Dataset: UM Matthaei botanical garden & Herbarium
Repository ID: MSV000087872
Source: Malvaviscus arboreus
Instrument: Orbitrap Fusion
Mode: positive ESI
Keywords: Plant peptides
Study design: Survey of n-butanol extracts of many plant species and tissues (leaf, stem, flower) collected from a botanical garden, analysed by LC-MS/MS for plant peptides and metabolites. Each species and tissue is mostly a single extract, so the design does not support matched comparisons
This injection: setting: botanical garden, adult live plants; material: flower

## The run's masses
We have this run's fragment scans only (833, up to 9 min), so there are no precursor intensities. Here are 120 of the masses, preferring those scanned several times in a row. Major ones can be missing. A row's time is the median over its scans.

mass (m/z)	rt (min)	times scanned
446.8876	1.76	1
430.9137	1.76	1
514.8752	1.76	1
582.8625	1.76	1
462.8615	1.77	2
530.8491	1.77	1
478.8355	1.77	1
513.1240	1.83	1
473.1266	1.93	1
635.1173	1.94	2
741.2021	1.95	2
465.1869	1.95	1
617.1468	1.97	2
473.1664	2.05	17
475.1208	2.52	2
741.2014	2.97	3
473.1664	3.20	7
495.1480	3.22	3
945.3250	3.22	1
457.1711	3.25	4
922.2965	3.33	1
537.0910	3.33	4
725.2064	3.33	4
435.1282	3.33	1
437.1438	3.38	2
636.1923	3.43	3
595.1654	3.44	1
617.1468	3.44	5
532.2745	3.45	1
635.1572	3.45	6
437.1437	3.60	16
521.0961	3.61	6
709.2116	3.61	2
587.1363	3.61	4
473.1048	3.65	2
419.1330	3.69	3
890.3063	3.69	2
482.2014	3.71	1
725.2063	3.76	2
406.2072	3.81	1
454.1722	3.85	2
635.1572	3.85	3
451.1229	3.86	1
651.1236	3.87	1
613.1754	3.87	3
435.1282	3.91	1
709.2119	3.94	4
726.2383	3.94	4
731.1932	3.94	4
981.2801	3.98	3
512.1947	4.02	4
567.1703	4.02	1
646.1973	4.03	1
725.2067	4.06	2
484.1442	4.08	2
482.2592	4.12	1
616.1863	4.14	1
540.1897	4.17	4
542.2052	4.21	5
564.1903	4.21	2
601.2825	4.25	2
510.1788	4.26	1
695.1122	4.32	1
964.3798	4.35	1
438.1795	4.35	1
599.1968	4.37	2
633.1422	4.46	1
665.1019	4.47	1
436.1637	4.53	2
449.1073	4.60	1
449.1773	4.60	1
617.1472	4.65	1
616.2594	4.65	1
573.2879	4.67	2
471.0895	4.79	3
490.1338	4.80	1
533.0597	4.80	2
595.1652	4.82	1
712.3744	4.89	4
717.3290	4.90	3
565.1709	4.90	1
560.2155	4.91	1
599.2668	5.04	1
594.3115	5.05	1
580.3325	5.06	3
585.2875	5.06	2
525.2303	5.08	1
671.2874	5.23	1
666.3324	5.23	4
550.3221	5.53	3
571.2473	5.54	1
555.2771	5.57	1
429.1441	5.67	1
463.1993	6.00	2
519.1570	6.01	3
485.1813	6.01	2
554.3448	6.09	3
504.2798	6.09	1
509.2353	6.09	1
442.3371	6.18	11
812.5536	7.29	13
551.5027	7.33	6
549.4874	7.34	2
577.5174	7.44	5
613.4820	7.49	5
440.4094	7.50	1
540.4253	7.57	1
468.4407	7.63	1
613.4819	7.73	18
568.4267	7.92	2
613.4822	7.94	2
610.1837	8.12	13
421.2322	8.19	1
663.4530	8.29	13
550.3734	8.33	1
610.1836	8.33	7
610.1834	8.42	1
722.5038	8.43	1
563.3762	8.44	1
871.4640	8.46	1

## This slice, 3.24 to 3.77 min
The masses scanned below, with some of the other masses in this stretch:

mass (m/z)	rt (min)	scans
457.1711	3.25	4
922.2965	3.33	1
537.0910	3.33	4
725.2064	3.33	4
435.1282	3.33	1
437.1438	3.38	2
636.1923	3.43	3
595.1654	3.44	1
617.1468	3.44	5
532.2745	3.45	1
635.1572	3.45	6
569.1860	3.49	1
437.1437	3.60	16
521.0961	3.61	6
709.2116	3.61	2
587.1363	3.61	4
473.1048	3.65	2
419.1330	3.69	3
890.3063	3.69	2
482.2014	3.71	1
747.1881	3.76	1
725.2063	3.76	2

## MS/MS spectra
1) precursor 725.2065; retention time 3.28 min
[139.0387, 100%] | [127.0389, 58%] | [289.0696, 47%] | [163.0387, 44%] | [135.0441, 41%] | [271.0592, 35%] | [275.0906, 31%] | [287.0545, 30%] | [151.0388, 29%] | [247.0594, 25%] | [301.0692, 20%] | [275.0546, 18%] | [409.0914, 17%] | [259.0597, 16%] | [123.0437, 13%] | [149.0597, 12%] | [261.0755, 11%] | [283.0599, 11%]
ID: Tentatively CC1OC(OC2Cc3c(O)cc(O)c(C4c5c(O)cc(O)cc5OC(c5ccc(O)c(O)c5)C4O)c3OC2c2ccc(O)c(O)c2)C(O)C(O)C1O or a related isomer (C36H36O16, [M+H]+). Likely class: Flavonoids.
Peaks:
- 123.0437 C7H7O2+
- 127.0389 C6H7O3+
- 135.0441 C8H7O2+
- 139.0387 C7H7O3+
- 149.0597 C9H9O2+
- 151.0388 C8H7O3+
- 163.0387 C9H7O3+
- 247.0594 C13H11O5+
- 259.0597 C14H11O5+
- 261.0755 C14H13O5+
- 271.0592 C15H11O5+
- 275.0546 C14H11O6+
- 275.0906 C15H15O5+
- 283.0599 C16H11O5+
- 287.0545 C15H11O6+
- 289.0696 C15H13O6+
- 409.0914 C22H17O8+

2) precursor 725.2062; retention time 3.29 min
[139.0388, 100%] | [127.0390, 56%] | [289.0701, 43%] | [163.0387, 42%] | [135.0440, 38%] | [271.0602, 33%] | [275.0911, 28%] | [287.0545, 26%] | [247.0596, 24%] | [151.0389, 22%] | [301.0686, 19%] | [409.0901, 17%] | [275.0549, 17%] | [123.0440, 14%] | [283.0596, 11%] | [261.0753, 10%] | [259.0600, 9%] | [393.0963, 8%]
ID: Tentatively CC1OC(OC2Cc3c(O)cc(O)c(C4c5c(O)cc(O)cc5OC(c5ccc(O)c(O)c5)C4O)c3OC2c2ccc(O)c(O)c2)C(O)C(O)C1O or a related isomer (C36H36O16, [M+H]+).
Peaks:
- 123.0440 C7H7O2+
- 127.0390 C6H7O3+
- 135.0440 C8H7O2+
- 139.0388 C7H7O3+
- 151.0389 C8H7O3+
- 163.0387 C9H7O3+
- 247.0596 C13H11O5+
- 259.0600 C14H11O5+
- 261.0753 C14H13O5+
- 271.0602 C15H11O5+
- 275.0549 C14H11O6+
- 275.0911 C15H15O5+
- 283.0596 C16H11O5+
- 287.0545 C15H11O6+
- 289.0701 C15H13O6+
- 393.0963 C22H17O7+
- 409.0901 C22H17O8+

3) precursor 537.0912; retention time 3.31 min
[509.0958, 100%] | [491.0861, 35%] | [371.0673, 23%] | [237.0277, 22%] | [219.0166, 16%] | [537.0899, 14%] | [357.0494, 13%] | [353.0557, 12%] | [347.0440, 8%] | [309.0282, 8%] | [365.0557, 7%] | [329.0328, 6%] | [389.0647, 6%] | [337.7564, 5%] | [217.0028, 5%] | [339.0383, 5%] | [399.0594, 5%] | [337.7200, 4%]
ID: Neutral losses: CO to 509.0958, CH2O2 to 491.0861. No confident formula. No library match.

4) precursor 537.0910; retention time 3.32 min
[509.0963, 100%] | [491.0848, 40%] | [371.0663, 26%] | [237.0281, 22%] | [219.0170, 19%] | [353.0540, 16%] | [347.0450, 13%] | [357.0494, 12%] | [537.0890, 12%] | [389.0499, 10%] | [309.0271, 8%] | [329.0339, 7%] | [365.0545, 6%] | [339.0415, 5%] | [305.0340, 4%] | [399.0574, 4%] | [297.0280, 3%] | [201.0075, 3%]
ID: Neutral losses: CO to 509.0963, CH2O2 to 491.0848. Tentative formulas, best first: C23H22ClN2O11+ 0.15. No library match.

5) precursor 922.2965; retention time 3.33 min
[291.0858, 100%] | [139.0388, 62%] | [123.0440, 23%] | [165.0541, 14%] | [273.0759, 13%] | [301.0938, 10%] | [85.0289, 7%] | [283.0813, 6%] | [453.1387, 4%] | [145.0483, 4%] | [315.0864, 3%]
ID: C42H52NO22+; most likely C21H24O11 as [2M+NH4]+. No structure assigned. Another ion of the same compound would help confirm this.
Peaks:
- 85.0289 C4H5O2+
- 123.0440 C7H7O2+
- 139.0388 C7H7O3+
- 165.0541 C9H9O3+
- 273.0759 C15H13O5+
- 283.0813 C13H15O7+
- 291.0858 C15H15O6+
- 453.1387 C21H25O11+

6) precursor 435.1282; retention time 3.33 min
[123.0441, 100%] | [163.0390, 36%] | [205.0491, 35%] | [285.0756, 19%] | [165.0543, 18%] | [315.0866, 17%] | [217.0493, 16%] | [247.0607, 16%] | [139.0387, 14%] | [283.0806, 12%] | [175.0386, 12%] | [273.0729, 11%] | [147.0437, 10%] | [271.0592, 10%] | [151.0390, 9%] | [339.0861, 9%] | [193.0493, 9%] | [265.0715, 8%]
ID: Appears at about the same time as scan 5, and together they fit one molecule, C21H24O11, as [2M+NH4]+ there and [M+H-H2O]+ here. That would make the ion C21H23O10+.
Peaks:
- 123.0441 C7H7O2+
- 139.0387 C7H7O3+
- 147.0437 C9H7O2+
- 151.0390 C8H7O3+
- 163.0390 C9H7O3+
- 165.0543 C9H9O3+
- 175.0386 C10H7O3+
- 193.0493 C10H9O4+
- 205.0491 C11H9O4+
- 217.0493 C12H9O4+
- 247.0607 C13H11O5+ (loss of C8H12O5)
- 265.0715 C13H13O6+ (loss of C8H10O4)
- 283.0806 C13H15O7+ (loss of C8H8O3)
- 285.0756 C16H13O5+ (loss of C5H10O5)
- 315.0866 C17H15O6+ (loss of C4H8O4)
- 339.0861 C19H15O6+

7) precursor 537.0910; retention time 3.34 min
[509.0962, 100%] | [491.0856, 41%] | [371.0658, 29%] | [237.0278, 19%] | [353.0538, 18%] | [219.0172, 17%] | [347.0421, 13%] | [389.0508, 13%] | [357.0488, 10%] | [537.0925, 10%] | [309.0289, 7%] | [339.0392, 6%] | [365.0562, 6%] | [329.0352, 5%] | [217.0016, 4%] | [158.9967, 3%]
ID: Neutral losses: CO to 509.0962, CH2O2 to 491.0856. No confident formula. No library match.

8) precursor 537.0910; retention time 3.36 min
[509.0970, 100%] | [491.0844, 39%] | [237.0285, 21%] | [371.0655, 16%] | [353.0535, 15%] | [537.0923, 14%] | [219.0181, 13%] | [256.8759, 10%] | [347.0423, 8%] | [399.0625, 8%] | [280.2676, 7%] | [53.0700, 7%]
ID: Neutral losses: CO to 509.0970, CH2O2 to 491.0844. Tentative formulas, best first: C24H22KN2O10+ 0.41; C23H22ClN2O11+ 0.26. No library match.

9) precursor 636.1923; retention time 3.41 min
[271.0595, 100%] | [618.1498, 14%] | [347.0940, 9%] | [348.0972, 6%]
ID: Tentative composition C29H34NO15+.
Peaks:
- 271.0595 C15H11O5+

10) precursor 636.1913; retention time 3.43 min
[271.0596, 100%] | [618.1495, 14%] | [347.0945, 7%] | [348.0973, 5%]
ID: Tentative composition C29H34NO15+.
Peaks:
- 271.0596 C15H11O5+

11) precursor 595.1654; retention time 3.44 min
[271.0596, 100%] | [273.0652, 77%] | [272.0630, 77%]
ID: Likely Pelargonidin-3,5-di-beta-D-glucoside, OCC1OC(Oc2cc3c(OC4OC(CO)C(O)C(O)C4O)cc(O)cc3[o+]c2-c2ccc(O)cc2)C(O)C(O)C1O or a close isomer (C27H31O15, [M]+). Likely class: Flavonoids.
Peaks:
- 271.0596 C15H11O5+
Candidates, with the chance of each:
- Pelargonidin-3,5-di-beta-D-glucoside, OCC1OC(Oc2cc3c(OC4OC(CO)C(O)C(O)C4O)cc(O)cc3[o+]c2-c2ccc(O)cc2)C(O)C(O)C1O as [M]+ (0.37)
- Pelargonidin 3-O-sophoroside, OCC1OC(OC2C(Oc3cc4c(O)cc(O)cc4[o+]c3-c3ccc(O)cc3)OC(CO)C(O)C2O)C(O)C(O)C1O as [M]+ (0.13)
- Apigenin 7-O-glucosylglucoside, O=c1cc(-c2ccc(O)cc2)oc2cc(OC3OC(CO)C(OC4OC(CO)C(O)C(O)C4O)C(O)C3O)cc(O)c12 as [M+H]+ (0.03)
- OCC1OC(OC2C(Oc3cc(O)cc4[o+]c(-c5ccc(O)c(O)c5)ccc34)OC(CO)C(O)C2O)C(O)C(O)C1O as [M]+ (0.03)
- not listed (0.44)

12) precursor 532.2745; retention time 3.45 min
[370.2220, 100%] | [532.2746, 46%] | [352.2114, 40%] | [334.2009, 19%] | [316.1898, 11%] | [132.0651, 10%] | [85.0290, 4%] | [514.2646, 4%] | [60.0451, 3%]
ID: Ion formula C25H42NO11+; adduct and structure open.
Peaks:
- 85.0290 C4H5O2+
- 132.0651 C5H10NO3+
- 334.2009 C19H28NO4+ (loss of C6H14O7)
- 352.2114 C19H30NO5+ (loss of C6H12O6)
- 370.2220 C19H32NO6+ (loss of C6H10O5)
- 532.2746 C25H42NO11+ (precursor)

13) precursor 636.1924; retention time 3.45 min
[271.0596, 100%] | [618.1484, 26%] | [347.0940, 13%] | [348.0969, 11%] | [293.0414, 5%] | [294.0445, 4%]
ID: Tentative composition C29H34NO15+.
Peaks:
- 271.0596 C15H11O5+
- 347.0940 C24H13NO2+•

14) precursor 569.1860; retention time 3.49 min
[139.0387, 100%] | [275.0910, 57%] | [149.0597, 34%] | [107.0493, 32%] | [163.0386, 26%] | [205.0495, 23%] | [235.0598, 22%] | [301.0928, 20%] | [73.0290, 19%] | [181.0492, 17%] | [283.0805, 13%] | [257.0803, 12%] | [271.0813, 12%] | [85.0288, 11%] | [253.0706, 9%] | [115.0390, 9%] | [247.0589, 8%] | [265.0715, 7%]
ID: Ion formula C26H33O14+; adduct and structure open. Likely class: Flavonoids.
Peaks:
- 73.0290 C3H5O2+
- 85.0288 C4H5O2+
- 107.0493 C7H7O+
- 115.0390 C5H7O3+
- 139.0387 C7H7O3+
- 149.0597 C9H9O2+
- 163.0386 C9H7O3+
- 181.0492 C9H9O4+
- 205.0495 C11H9O4+
- 235.0598 C12H11O5+
- 253.0706 C12H13O6+
- 257.0803 C15H13O4+
- 265.0715 C13H13O6+
- 271.0813 C12H15O7+
- 275.0910 C15H15O5+
- 283.0805 C13H15O7+
- 301.0928 C13H17O8+

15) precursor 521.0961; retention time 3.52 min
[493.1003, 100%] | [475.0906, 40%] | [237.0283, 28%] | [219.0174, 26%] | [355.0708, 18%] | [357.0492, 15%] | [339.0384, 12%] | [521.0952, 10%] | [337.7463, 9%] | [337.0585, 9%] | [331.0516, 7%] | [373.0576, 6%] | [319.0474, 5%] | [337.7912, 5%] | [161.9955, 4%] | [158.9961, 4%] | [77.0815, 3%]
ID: Neutral losses: CO to 493.1003, CH2O2 to 475.0906. Tentative formulas, best first: C23H22ClN2O10+ 0.09. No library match.

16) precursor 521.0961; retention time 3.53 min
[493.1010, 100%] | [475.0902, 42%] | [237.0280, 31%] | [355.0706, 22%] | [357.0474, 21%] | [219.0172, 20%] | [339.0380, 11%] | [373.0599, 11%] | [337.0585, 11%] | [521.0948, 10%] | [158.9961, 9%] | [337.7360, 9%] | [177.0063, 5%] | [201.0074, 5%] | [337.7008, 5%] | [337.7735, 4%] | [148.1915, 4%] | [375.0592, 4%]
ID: Neutral losses: CO to 493.1010, CH2O2 to 475.0902. No confident formula. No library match.

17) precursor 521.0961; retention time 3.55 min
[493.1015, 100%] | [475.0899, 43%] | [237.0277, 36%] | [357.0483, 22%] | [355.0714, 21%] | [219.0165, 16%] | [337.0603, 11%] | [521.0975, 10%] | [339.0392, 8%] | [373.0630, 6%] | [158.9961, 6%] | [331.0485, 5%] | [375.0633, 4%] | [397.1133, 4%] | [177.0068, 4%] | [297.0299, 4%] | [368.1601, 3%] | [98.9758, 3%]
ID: Neutral losses: CO to 493.1015, CH2O2 to 475.0899. No confident formula. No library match.

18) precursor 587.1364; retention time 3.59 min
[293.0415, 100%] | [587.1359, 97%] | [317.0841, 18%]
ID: C26H28NaO14+; most likely C26H28O14 as [M+Na]+. No structure assigned.
Peaks:
- 293.0415 C15H10NaO5+
- 317.0841 C11H18NaO9+
- 587.1359 C26H28NaO14+ (precursor)
Candidates for C26H28O14 [M+Na]+, with the chance of each:
- Apiin, O=c1cc(-c2ccc(O)cc2)oc2cc(OC3OC(CO)C(O)C(O)C3OC3OCC(O)(CO)C3O)cc(O)c12 (0.34)
- O=c1cc(-c2ccc(O)cc2)oc2cc(OC3OC(CO)C(O)C(O)C3OC3OCC(O)C(O)C3O)cc(O)c12 (0.17)
- O=c1cc(OC2OC(CO)C(O)C(O)C2OC2OCC(O)(CO)C2O)cc2oc(-c3ccc(O)cc3)cc(O)c1-2 (0.03)
- not listed (0.46)

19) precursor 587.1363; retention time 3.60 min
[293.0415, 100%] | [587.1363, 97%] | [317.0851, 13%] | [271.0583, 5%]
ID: Tentatively Apiin, O=c1cc(-c2ccc(O)cc2)oc2cc(OC3OC(CO)C(O)C(O)C3OC3OCC(O)(CO)C3O)cc(O)c12 or a related isomer (C26H28O14, [M+Na]+).
Peaks:
- 271.0583 C13H12NaO5+
- 293.0415 C15H10NaO5+
- 317.0851 C11H18NaO9+
- 587.1363 C26H28NaO14+ (precursor)

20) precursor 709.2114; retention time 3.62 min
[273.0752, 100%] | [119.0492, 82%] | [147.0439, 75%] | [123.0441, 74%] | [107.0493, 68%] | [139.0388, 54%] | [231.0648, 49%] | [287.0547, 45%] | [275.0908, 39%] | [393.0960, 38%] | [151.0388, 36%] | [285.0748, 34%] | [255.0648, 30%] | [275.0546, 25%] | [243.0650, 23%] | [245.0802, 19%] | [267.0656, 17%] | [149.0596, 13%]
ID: C36H37O15+; most likely C36H36O15 as [M+H]+. No structure assigned.
Peaks:
- 107.0493 C7H7O+
- 119.0492 C8H7O+
- 123.0441 C7H7O2+
- 139.0388 C7H7O3+
- 147.0439 C9H7O2+
- 149.0596 C9H9O2+
- 151.0388 C8H7O3+
- 231.0648 C13H11O4+
- 243.0650 C14H11O4+
- 245.0802 C14H13O4+
- 255.0648 C15H11O4+
- 267.0656 C16H11O4+
- 273.0752 C15H13O5+
- 275.0546 C14H11O6+
- 275.0908 C15H15O5+
- 285.0748 C16H13O5+
- 287.0547 C15H11O6+
- 393.0960 C22H17O7+
Candidates for C36H36O15 [M+H]+, with the chance of each:
- OCC1OC(OC2C(c3ccc(O)cc3)Oc3cc(O)cc(O)c3C2c2c(O)cc(O)c3c2OC(c2ccc(O)cc2)C(O)C3)C(O)C(O)C1O (in silico) (0.06)
- OCC1OC(OC2Cc3c(O)cc(O)c(C4c5c(O)cc(O)cc5OC(c5ccc(O)cc5)C4O)c3OC2c2ccc(O)cc2)C(O)C(O)C1O (in silico) (0.05)
- not listed (0.89)

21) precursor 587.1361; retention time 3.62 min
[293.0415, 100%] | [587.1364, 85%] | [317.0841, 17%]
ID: C26H28NaO14+; most likely C26H28O14 as [M+Na]+. No structure assigned.
Peaks:
- 293.0415 C15H10NaO5+
- 317.0841 C11H18NaO9+
- 587.1364 C26H28NaO14+ (precursor)
Candidates for C26H28O14 [M+Na]+, with the chance of each:
- Apiin, O=c1cc(-c2ccc(O)cc2)oc2cc(OC3OC(CO)C(O)C(O)C3OC3OCC(O)(CO)C3O)cc(O)c12 (0.23)
- O=c1cc(-c2ccc(O)cc2)oc2cc(OC3OC(CO)C(O)C(O)C3OC3OCC(O)C(O)C3O)cc(O)c12 (0.11)
- not listed (0.66)

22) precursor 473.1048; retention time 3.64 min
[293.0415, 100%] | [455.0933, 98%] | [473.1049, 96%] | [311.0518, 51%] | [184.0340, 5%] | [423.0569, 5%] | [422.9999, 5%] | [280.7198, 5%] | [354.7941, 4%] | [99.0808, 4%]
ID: C21H22NaO11+; most likely C21H22O11 as [M+Na]+. No structure assigned.
Peaks:
- 293.0415 C15H10NaO5+ (loss of C6H12O6)
- 311.0518 C15H12NaO6+ (loss of C6H10O5)
- 455.0933 C21H20NaO10+ (loss of H2O)
- 473.1049 C21H22NaO11+ (precursor)

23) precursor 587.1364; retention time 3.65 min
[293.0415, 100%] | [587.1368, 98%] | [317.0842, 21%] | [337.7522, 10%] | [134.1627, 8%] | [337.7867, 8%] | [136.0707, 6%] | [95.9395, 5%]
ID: C26H28NaO14+; most likely C26H28O14 as [M+Na]+. No structure assigned.
Peaks:
- 293.0415 C15H10NaO5+
- 317.0842 C11H18NaO9+
- 587.1368 C26H28NaO14+ (precursor)

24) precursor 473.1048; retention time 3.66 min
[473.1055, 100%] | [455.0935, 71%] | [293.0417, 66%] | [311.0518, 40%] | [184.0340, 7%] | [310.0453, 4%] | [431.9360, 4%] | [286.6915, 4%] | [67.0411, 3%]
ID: C21H22NaO11+; most likely C21H22O11 as [M+Na]+. No structure assigned.
Peaks:
- 293.0417 C15H10NaO5+ (loss of C6H12O6)
- 311.0518 C15H12NaO6+ (loss of C6H10O5)
- 455.0935 C21H20NaO10+ (loss of H2O)
- 473.1055 C21H22NaO11+ (precursor)

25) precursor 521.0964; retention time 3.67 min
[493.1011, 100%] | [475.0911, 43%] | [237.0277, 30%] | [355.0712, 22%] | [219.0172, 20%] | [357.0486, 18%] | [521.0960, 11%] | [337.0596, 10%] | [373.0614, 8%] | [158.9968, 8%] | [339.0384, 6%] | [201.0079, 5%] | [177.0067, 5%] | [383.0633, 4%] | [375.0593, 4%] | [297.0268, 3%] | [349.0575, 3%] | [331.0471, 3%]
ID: Neutral losses: CO to 493.1011, CH2O2 to 475.0911. No confident formula. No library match.

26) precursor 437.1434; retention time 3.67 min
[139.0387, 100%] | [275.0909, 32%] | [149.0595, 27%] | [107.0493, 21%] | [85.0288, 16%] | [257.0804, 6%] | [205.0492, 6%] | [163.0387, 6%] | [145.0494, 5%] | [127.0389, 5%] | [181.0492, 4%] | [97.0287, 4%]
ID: [M+H]+ of C21H24O10; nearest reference OCC1OC(Oc2cc(O)c3c(c2)OC(c2ccc(O)cc2)C(O)C3)C(O)C(O)C1O, or a close isomer.
Peaks:
- 107.0493 C7H7O+
- 139.0387 C7H7O3+
- 149.0595 C9H9O2+
- 163.0387 C9H7O3+
- 181.0492 C9H9O4+
- 257.0804 C15H13O4+ (loss of C6H12O6)
- 275.0909 C15H15O5+ (loss of C6H10O5)

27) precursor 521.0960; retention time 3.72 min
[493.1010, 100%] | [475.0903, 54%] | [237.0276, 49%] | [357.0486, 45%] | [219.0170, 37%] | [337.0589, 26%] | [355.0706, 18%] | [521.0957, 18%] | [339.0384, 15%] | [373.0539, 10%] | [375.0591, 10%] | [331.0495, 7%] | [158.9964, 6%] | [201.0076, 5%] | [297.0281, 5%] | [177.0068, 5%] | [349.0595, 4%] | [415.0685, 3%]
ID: Neutral losses: CO to 493.1010, CH2O2 to 475.0903. Tentative formulas, best first: C23H22ClN2O10+ 0.11. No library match.

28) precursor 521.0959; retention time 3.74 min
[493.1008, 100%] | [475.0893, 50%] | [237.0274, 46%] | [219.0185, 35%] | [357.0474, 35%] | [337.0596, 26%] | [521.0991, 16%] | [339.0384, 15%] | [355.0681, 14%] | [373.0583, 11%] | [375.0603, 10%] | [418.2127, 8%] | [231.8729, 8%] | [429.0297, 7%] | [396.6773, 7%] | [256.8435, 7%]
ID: Neutral losses: CO to 493.1008, CH2O2 to 475.0893. Tentative formulas, best first: C23H22ClN2O10+ 0.09. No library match.

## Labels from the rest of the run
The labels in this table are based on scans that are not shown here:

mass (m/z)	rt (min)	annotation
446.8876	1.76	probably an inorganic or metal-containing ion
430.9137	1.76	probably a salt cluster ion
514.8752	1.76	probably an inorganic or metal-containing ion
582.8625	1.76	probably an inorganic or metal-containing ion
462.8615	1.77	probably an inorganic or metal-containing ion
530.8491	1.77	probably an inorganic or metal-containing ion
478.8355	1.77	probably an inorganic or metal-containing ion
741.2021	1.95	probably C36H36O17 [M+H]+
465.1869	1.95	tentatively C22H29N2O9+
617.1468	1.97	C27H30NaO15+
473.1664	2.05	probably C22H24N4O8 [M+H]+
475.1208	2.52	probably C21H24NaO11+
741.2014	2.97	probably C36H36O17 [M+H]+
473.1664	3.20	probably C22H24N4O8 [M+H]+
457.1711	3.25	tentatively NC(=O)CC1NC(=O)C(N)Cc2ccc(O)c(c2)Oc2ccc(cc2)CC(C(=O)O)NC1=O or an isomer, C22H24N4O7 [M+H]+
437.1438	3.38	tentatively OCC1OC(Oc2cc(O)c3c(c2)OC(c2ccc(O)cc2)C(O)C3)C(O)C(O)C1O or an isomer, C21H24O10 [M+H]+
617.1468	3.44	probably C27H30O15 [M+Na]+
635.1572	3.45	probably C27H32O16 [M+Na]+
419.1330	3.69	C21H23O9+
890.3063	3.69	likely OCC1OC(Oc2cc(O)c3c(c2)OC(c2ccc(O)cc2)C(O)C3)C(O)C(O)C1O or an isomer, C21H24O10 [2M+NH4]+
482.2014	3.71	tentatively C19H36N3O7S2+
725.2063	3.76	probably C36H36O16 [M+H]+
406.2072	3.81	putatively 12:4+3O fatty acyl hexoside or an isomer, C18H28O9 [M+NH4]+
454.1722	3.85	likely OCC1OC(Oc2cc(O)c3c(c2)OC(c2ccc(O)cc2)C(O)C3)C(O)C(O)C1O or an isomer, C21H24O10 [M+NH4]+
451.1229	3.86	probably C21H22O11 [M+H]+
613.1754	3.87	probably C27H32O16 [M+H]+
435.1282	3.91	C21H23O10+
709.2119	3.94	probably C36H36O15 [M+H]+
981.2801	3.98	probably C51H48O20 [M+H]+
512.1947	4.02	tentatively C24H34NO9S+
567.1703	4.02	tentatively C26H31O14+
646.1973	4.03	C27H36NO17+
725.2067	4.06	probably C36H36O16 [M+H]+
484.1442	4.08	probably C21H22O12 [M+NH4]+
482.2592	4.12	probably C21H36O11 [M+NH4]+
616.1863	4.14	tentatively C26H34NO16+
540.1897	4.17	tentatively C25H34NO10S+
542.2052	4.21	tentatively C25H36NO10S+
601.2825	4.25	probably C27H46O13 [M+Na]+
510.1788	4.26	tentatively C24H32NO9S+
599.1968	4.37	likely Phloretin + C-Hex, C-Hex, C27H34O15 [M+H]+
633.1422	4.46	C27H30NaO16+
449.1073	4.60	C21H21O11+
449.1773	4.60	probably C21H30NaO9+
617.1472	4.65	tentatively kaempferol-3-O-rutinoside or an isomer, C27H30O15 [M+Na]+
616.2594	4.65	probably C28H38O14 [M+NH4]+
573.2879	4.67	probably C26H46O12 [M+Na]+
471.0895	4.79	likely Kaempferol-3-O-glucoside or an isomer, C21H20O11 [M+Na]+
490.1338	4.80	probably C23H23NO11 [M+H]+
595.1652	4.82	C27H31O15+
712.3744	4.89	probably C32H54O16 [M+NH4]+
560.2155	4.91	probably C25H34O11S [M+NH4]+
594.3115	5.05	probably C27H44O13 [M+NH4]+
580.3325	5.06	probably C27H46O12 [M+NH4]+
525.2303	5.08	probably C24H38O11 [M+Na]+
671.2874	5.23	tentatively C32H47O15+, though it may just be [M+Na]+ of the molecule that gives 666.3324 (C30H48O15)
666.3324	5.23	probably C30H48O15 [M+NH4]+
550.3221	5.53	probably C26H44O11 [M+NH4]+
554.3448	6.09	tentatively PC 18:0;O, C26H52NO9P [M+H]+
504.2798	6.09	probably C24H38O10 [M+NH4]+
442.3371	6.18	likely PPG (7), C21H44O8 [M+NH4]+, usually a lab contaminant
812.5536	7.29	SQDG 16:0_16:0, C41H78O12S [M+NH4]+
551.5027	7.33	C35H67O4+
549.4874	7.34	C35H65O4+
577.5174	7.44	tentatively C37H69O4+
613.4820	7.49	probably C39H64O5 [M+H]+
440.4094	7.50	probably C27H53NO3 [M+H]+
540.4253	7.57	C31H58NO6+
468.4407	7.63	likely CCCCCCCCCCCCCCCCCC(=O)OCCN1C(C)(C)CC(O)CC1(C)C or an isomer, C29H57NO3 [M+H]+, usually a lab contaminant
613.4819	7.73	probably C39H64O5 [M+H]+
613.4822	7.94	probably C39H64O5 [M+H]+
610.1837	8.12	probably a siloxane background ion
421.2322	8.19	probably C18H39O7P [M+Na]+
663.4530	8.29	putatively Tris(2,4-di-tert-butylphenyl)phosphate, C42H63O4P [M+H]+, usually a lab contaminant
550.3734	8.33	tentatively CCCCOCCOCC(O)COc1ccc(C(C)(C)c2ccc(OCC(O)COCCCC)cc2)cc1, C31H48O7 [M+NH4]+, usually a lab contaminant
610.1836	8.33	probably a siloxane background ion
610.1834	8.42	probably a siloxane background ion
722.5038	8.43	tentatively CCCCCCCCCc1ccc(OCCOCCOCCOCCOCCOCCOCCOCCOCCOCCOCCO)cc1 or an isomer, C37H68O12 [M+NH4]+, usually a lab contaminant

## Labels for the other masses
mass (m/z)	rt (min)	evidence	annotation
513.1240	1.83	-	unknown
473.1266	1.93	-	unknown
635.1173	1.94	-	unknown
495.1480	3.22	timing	probably [M+Na]+ of the molecule that gives 473.1664 (C22H24N4O8)
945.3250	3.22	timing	probably [2M+H]+ of the molecule that gives 473.1664 (C22H24N4O8)
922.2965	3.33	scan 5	probably C21H24O11 [2M+NH4]+
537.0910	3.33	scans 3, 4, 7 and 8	unknown
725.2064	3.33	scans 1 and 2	tentatively CC1OC(OC2Cc3c(O)cc(O)c(C4c5c(O)cc(O)cc5OC(c5ccc(O)c(O)c5)C4O)c3OC2c2ccc(O)c(O)c2)C(O)C(O)C1O or an isomer, C36H36O16 [M+H]+
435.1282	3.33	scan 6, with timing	probably [M+H-H2O]+ of the molecule that gives 922.2965 (C21H24O11)
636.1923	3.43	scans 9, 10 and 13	tentatively C29H34NO15+
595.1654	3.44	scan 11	likely Pelargonidin-3,5-di-beta-D-glucoside or an isomer, C27H31O15 [M]+
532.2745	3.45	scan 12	C25H42NO11+
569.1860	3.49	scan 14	C26H33O14+
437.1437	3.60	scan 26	tentatively OCC1OC(Oc2cc(O)c3c(c2)OC(c2ccc(O)cc2)C(O)C3)C(O)C(O)C1O or an isomer, C21H24O10 [M+H]+
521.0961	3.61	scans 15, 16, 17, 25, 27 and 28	unknown
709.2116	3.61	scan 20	probably C36H36O15 [M+H]+
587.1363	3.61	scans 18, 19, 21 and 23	tentatively Apiin or an isomer, C26H28O14 [M+Na]+
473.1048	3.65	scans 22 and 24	probably C21H22O11 [M+Na]+
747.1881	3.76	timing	probably [M+Na]+ of the molecule that gives 725.2063 (C36H36O16)
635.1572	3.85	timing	probably [M+Na]+ of the molecule that gives 613.1754 (C27H32O16)
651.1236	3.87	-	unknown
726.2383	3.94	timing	probably [M+NH4]+ of the molecule that gives 709.2119 (C36H36O15)
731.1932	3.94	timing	probably [M+Na]+ of the molecule that gives 709.2119 (C36H36O15)
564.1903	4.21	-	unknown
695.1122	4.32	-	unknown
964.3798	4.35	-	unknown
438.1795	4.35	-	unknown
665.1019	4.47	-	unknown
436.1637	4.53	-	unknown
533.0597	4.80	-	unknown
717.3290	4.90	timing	probably [M+Na]+ of the molecule that gives 712.3744 (C32H54O16)
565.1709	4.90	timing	probably [M+Na]+ of the molecule that gives 560.2155 (C25H34O11S)
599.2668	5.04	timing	probably [M+Na]+ of the molecule that gives 594.3115 (C27H44O13)
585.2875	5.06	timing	probably [M+Na]+ of the molecule that gives 580.3325 (C27H46O12)
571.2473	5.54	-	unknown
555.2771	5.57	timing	probably [M+Na]+ of the molecule that gives 550.3221 (C26H44O11)
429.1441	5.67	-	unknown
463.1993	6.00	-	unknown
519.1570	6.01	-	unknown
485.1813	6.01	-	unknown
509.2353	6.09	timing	probably [M+Na]+ of the molecule that gives 504.2798 (C24H38O10)
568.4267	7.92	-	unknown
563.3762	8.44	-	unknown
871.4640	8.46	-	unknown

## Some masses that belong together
- At 3.20 min, 3 masses probably come from one molecule, C22H24N4O8: 473.1664 [M+H]+, 495.1480 [M+Na]+ and 945.3250 [2M+H]+.
- At 3.33 min, 2 masses probably come from one molecule, C21H24O11: 922.2965 [2M+NH4]+ and 435.1282 [M+H-H2O]+.
- At 3.76 min, 2 masses probably come from one molecule, C36H36O16: 725.2063 [M+H]+ and 747.1881 [M+Na]+.
- At 3.87 min, 2 masses probably come from one molecule, C27H32O16: 613.1754 [M+H]+ and 635.1572 [M+Na]+.
- At 3.94 min, 3 masses probably come from one molecule, C36H36O15: 709.2119 [M+H]+, 731.1932 [M+Na]+ and 726.2383 [M+NH4]+.
- At 4.89 min, 2 masses probably come from one molecule, C32H54O16: 712.3744 [M+NH4]+ and 717.3290 [M+Na]+.
- At 4.91 min, 2 masses probably come from one molecule, C25H34O11S: 560.2155 [M+NH4]+ and 565.1709 [M+Na]+.
- At 5.05 min, 2 masses probably come from one molecule, C27H44O13: 594.3115 [M+NH4]+ and 599.2668 [M+Na]+.
- At 5.06 min, 2 masses probably come from one molecule, C27H46O12: 580.3325 [M+NH4]+ and 585.2875 [M+Na]+.
- At 5.53 min, 2 masses probably come from one molecule, C26H44O11: 550.3221 [M+NH4]+ and 555.2771 [M+Na]+.
- At 6.09 min, 2 masses probably come from one molecule, C24H38O10: 504.2798 [M+NH4]+ and 509.2353 [M+Na]+.